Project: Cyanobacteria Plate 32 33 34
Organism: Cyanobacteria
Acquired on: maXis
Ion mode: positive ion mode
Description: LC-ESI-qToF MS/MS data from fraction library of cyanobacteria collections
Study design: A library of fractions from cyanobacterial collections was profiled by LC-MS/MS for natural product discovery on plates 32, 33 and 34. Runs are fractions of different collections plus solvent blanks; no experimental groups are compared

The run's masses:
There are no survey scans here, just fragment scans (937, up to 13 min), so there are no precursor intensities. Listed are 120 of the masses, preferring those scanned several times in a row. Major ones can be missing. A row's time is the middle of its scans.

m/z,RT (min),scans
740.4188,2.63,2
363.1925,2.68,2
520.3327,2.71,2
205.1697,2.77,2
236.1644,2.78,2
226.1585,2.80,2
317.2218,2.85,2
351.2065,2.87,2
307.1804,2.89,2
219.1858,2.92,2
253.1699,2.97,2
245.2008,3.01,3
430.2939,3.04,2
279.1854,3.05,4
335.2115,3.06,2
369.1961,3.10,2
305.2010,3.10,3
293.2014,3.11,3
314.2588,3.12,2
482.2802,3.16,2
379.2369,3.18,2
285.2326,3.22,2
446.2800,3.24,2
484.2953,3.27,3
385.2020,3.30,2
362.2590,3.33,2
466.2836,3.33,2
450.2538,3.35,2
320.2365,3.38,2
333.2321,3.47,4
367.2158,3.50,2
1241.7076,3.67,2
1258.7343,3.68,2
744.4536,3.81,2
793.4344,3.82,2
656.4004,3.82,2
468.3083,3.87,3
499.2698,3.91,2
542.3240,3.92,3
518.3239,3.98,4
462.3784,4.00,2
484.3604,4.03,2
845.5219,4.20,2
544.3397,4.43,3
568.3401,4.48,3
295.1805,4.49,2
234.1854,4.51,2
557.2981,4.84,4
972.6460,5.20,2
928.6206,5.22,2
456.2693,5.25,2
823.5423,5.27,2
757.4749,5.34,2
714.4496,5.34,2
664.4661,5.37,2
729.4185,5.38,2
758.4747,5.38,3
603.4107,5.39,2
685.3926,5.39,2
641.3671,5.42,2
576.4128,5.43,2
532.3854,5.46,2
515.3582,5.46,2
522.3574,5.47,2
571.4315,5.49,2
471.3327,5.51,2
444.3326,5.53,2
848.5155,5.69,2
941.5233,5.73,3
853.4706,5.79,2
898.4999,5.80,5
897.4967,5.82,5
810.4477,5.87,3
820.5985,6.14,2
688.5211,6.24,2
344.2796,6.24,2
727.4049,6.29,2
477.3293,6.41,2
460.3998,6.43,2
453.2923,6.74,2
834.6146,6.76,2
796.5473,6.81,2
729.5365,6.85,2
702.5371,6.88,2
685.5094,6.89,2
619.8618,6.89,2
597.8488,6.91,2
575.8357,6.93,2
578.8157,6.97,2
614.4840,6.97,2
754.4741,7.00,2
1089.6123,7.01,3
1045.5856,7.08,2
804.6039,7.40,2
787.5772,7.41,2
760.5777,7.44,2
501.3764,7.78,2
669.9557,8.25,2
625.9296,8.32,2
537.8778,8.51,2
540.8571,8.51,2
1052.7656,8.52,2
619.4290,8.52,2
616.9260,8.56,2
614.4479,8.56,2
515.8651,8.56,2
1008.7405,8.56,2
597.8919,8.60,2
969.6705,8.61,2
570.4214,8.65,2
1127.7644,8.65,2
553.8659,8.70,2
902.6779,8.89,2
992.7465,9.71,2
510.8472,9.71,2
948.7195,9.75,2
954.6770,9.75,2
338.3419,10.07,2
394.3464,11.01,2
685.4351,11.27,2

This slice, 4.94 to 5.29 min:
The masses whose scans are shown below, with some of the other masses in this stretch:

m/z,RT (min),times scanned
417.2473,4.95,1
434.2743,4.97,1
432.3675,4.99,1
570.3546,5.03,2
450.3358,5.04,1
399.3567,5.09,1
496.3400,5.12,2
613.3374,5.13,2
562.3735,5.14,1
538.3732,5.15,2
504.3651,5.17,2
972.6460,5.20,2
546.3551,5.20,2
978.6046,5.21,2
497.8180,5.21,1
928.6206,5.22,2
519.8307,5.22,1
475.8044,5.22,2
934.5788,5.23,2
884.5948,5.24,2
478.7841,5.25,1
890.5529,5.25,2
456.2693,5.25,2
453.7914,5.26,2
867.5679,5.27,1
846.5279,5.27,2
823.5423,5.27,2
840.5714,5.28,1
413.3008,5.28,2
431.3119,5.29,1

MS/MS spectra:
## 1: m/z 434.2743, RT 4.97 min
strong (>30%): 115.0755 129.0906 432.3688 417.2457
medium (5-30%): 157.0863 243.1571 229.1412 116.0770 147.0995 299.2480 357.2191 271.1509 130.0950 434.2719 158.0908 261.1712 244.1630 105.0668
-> Neutral losses: NH3 to 417.2457. Fragments with one fitting formula: 157.0863 C8H13O3+.

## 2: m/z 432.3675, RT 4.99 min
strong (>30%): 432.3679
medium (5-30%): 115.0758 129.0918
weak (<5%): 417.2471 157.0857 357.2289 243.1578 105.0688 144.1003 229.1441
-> Fragments with one fitting formula: 129.0918 C7H13O2+, 115.0758 C6H11O2+.

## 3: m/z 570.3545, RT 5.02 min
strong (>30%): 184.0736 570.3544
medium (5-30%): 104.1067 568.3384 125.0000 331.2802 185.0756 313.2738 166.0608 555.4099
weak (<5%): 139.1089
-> Fragments are those of a lysophosphatidylcholine. Mass fits LPC 22:5, C30H52NO7P, as [M+H]+.
Fragment ions: m/z 570.3544 precursor | m/z 313.2738 C19H37O3+ | m/z 184.0736 C5H15NO4P+ | m/z 125.0000 C2H6O4P+ | m/z 104.1067 C5H14NO+

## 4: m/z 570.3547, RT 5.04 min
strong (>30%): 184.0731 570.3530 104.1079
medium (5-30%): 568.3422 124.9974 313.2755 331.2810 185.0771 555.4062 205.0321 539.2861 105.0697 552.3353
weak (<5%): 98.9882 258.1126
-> lysophosphatidylcholine; LPC 22:5; C30H52NO7P; [M+H]+.
Fragment ions: m/z 570.3530 precursor | m/z 258.1126 C15H16NO3+ | m/z 184.0731 C5H15NO4P+ | m/z 105.0697 C8H9+ | m/z 104.1079 C5H14NO+

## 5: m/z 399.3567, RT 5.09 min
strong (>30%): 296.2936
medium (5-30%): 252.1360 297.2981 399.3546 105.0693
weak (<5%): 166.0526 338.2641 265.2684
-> [M+H]+ of C23H46N2O3; probably pendecamaine, CCCCCCCCCCCCCCCC(=O)NCCC[N+](C)(C)CC(=O)[O-] or a near isomer. Likely class: Carboxylic acids and derivatives.
Fragment ions: m/z 399.3546 precursor | m/z 296.2936 C19H38NO+ | m/z 105.0693 C8H9+

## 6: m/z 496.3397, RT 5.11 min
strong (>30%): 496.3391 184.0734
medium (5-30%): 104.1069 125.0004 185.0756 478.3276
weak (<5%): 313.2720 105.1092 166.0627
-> Level 3: LPC 16:0 | C24H50NO7P | [M+H]+.
Fragment ions: m/z 496.3391 precursor | m/z 478.3276 C24H49NO6P+ (loss of H2O) | m/z 184.0734 C5H15NO4P+ | m/z 125.0004 C2H6O4P+ | m/z 104.1069 C5H14NO+

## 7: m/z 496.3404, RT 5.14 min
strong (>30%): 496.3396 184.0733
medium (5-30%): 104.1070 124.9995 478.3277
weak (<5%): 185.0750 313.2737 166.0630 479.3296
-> LPC 16:0, C24H50NO7P, [M+H]+; lysophosphatidylcholine by its class-specific fragments.
Fragment ions: m/z 496.3396 precursor | m/z 478.3277 C24H49NO6P+ (loss of H2O) | m/z 313.2737 C19H37O3+ | m/z 184.0733 C5H15NO4P+ | m/z 124.9995 C2H6O4P+ | m/z 104.1070 C5H14NO+

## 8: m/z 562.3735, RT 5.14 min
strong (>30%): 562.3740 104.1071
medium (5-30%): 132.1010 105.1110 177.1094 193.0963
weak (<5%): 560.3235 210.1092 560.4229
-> [M+H]+ of C32H51NO7; probably LDGCC 22:6, CCC=CCC=CCC=CCC=CCC=CCC=CCCC(=O)OCC(O)COC(OCC[N+](C)(C)C)C(=O)[O-] or a near isomer.
Fragment ions: m/z 562.3740 precursor | m/z 132.1010 C6H14NO2+ | m/z 104.1071 C5H14NO+

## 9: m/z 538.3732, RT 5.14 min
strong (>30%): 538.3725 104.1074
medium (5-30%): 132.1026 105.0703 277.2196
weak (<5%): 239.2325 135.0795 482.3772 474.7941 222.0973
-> [M+H]+ of C30H51NO7; probably LDGCC 20:4, CCC=CCC=CCC=CCC=CCCCCCCC(=O)OCC(O)COC(OCC[N+](C)(C)C)C(=O)[O-] or a near isomer.
Fragment ions: m/z 538.3725 precursor | m/z 222.0973 C8H16NO6+ | m/z 135.0795 C9H11O+ | m/z 132.1026 C6H14NO2+ | m/z 105.0703 C8H9+ | m/z 104.1074 C5H14NO+
Structure candidates for C30H51NO7 [M+H]+, most likely first: 34% LDGCC 20:4, CCC=CCC=CCC=CCC=CCCCCCCC(=O)OCC(O)COC(OCC[N+](C)(C)C)C(=O)[O-] | 66% none of these

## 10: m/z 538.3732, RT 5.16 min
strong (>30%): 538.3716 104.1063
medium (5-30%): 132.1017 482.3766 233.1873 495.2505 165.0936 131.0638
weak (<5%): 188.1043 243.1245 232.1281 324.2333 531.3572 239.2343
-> [M+Na]+ of C28H53NO7; a weak lead is LDGCC 18:1, CCCCCCCCC=CCCCCCCCC(=O)OCC(O)COC(OCC[N+](C)(C)C)C(=O)[O-] or something close to it.
Fragment ions: m/z 538.3716 precursor | m/z 233.1873 C14H26NaO+ | m/z 188.1043 C10H15NNaO+ | m/z 132.1017 C6H14NO2+ | m/z 104.1063 C5H14NO+
Structure candidates for C28H53NO7 [M+Na]+, most likely first: 29% LDGCC 18:1, CCCCCCCCC=CCCCCCCCC(=O)OCC(O)COC(OCC[N+](C)(C)C)C(=O)[O-] | 71% none of these

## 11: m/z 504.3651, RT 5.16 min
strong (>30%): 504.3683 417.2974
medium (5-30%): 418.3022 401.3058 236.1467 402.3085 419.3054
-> Candidate ion formulas, none certain: C25H50N3O7+, score 0.09.

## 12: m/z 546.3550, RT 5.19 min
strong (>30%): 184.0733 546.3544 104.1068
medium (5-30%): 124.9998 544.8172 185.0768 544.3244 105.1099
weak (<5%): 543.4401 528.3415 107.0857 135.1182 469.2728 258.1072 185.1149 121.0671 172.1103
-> Level 3: LPC 20:3 | C28H52NO7P | [M+H]+.
Fragment ions: m/z 546.3544 precursor | m/z 528.3415 C28H51NO6P+ (loss of H2O) | m/z 184.0733 C5H15NO4P+ | m/z 124.9998 C2H6O4P+ | m/z 107.0857 C8H11+ | m/z 104.1068 C5H14NO+

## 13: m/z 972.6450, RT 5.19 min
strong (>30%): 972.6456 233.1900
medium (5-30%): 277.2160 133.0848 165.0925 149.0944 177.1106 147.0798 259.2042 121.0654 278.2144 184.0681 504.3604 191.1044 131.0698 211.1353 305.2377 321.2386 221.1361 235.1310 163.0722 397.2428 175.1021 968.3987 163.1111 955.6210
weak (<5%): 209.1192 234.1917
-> Best ion formula, uncertain: C48H94NO18+.
Fragment ions: m/z 972.6456 precursor | m/z 955.6210 C48H91O18+ (loss of NH3) | m/z 504.3604 C37H46N+ | m/z 397.2428 C18H37O9+ | m/z 277.2160 C18H29O2+ | m/z 259.2042 C18H27O+ | m/z 233.1900 C16H25O+ | m/z 211.1353 C15H17N+• | m/z 209.1192 C15H15N+• | m/z 163.1111 C11H15O+ | m/z 147.0798 C10H11O+ | m/z 133.0848 C6H13O3+ | m/z 131.0698 C6H11O3+ | m/z 121.0654 C8H9O+

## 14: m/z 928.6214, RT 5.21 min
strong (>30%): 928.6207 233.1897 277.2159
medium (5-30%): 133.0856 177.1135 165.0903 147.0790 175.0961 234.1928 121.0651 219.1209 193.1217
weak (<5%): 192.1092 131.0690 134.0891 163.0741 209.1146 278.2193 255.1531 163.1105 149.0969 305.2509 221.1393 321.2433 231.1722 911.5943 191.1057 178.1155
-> C46H90NO17+; most likely C46H86O17 as [M+NH4]+. No structure assigned.
Fragment ions: m/z 928.6207 precursor | m/z 911.5943 C46H87O17+ (loss of NH3) | m/z 321.2433 C20H33O3+ | m/z 277.2159 C18H29O2+ | m/z 233.1897 C16H25O+ | m/z 221.1393 C10H21O5+ | m/z 193.1217 C12H17O2+ | m/z 191.1057 C12H15O2+ | m/z 175.0961 C8H15O4+ | m/z 165.0903 C10H13O2+ | m/z 163.1105 C11H15O+ | m/z 149.0969 C10H13O+ | m/z 133.0856 C6H13O3+ | m/z 121.0651 C8H9O+
Structure candidates for C46H86O17 [M+NH4]+, most likely first: 27% CC(C)(C)CC(C)(C)c1ccc(OCCOCCOCCOCCOCCOCCOCCOCCOCCOCCOCCOCCOCCOCCOCCOCCO)cc1 | 13% CCCCCCCCc1ccc(OCCOCCOCCOCCOCCOCCOCCOCCOCCOCCOCCOCCOCCOCCOCCOCCO)cc1 | 60% none of these

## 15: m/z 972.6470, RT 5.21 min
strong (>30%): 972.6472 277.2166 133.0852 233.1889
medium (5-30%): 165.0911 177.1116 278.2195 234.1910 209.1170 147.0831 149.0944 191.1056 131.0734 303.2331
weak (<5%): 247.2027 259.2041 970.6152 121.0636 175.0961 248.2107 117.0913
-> Best ion formula, uncertain: C48H94NO18+.
Fragment ions: m/z 972.6472 precursor | m/z 303.2331 C20H31O2+ | m/z 277.2166 C18H29O2+ | m/z 259.2041 C18H27O+ | m/z 233.1889 C16H25O+ | m/z 209.1170 C12H17O3+ | m/z 191.1056 C12H15O2+ | m/z 175.0961 C8H15O4+ | m/z 165.0911 C10H13O2+ | m/z 133.0852 C6H13O3+ | m/z 121.0636 C8H9O+ | m/z 117.0913 C6H13O2+
Structure candidates for C48H90O18 [M+NH4]+, most likely first: 20% CC(C)(C)CC(C)(C)c1ccc(OCCOCCOCCOCCOCCOCCOCCOCCOCCOCCOCCOCCOCCOCCOCCOCCOCCO)cc1 | 18% CCCCCCCCc1ccc(OCCOCCOCCOCCOCCOCCOCCOCCOCCOCCOCCOCCOCCOCCOCCOCCOCCO)cc1 | 62% none of these

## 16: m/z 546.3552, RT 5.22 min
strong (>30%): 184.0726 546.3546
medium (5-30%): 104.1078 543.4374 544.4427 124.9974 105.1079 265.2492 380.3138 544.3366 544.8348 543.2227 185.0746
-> Fragments are those of a lysophosphatidylcholine. Mass fits LPC 20:3, C28H52NO7P, as [M+H]+.
Fragment ions: m/z 546.3546 precursor | m/z 380.3138 C23H42NO3+ | m/z 184.0726 C5H15NO4P+ | m/z 104.1078 C5H14NO+

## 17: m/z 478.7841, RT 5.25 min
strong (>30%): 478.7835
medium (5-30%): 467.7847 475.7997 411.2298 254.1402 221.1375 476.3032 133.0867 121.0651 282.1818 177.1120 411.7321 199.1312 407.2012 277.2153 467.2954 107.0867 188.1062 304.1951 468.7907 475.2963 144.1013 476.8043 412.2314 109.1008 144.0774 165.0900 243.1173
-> Fragments with one fitting formula: 133.0867 C6H13O3+, 121.0651 C8H9O+, 109.1008 C8H13+.

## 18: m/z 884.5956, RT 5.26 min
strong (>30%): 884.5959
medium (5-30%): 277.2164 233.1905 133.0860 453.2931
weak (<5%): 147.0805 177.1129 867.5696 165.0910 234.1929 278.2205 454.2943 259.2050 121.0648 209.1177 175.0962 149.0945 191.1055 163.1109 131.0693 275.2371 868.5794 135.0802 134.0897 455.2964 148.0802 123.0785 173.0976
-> Best ion formula, uncertain: C44H86NO16+.
Fragment ions: m/z 884.5959 precursor | m/z 867.5696 C44H83O16+ (loss of NH3) | m/z 277.2164 C18H29O2+ | m/z 275.2371 C19H31O+ | m/z 259.2050 C18H27O+ | m/z 233.1905 C16H25O+ | m/z 209.1177 C12H17O3+ | m/z 191.1055 C12H15O2+ | m/z 175.0962 C8H15O4+ | m/z 165.0910 C10H13O2+ | m/z 163.1109 C11H15O+ | m/z 147.0805 C10H11O+ | m/z 135.0802 C9H11O+ | m/z 133.0860 C6H13O3+ | m/z 131.0693 C6H11O3+ | m/z 121.0648 C8H9O+

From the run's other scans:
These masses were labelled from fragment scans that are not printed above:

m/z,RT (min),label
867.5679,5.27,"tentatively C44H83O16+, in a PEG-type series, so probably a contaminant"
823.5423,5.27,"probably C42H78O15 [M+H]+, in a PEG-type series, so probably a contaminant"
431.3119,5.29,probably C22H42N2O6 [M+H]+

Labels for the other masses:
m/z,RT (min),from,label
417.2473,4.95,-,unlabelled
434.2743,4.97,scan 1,unlabelled
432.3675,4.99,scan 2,unlabelled
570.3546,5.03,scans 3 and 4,"LPC 22:5, C30H52NO7P [M+H]+"
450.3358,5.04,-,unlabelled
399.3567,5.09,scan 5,"likely pendecamaine or an isomer, C23H46N2O3 [M+H]+, usually a lab contaminant"
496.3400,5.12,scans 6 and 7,"LPC 16:0, C24H50NO7P [M+H]+"
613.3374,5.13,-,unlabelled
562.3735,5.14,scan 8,"likely LDGCC 22:6 or an isomer, C32H51NO7 [M+H]+"
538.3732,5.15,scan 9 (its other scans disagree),"likely LDGCC 20:4 or an isomer, C30H51NO7 [M+H]+"
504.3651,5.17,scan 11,unlabelled
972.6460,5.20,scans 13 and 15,"tentatively C48H94NO18+, in a PEG-type series, so probably a contaminant"
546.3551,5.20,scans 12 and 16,"LPC 20:3, C28H52NO7P [M+H]+"
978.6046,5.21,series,"probably a PEG-type polymer or detergent, in a series with steps of C2H4O"
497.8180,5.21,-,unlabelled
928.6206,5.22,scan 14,"probably C46H86O17 [M+NH4]+, in a PEG-type series, so probably a contaminant"
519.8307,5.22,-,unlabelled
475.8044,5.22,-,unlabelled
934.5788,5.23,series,"probably a PEG-type polymer or detergent, in a series with steps of C2H4O"
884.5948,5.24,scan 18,"tentatively C44H86NO16+, in a PEG-type series, so probably a contaminant"
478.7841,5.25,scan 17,unlabelled
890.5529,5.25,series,"probably a PEG-type polymer or detergent, in a series with steps of C2H4O"
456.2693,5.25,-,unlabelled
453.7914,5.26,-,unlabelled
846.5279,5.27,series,"probably a PEG-type polymer or detergent, in a series with steps of C2H4O"
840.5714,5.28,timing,"probably [M+NH4]+ of the molecule that gives 823.5423 (C42H78O15), in a PEG-type series, so probably a contaminant"
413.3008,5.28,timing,probably [M+H-H2O]+ of the molecule that gives 431.3119 (C22H42N2O6)

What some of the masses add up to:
- At 5.27 min, 2 masses probably come from one molecule, C42H78O15, in a PEG-type series, so probably a contaminant: 823.5423 [M+H]+ and 840.5714 [M+NH4]+.
- At 5.29 min, 2 masses probably come from one molecule, C22H42N2O6: 431.3119 [M+H]+ and 413.3008 [M+H-H2O]+.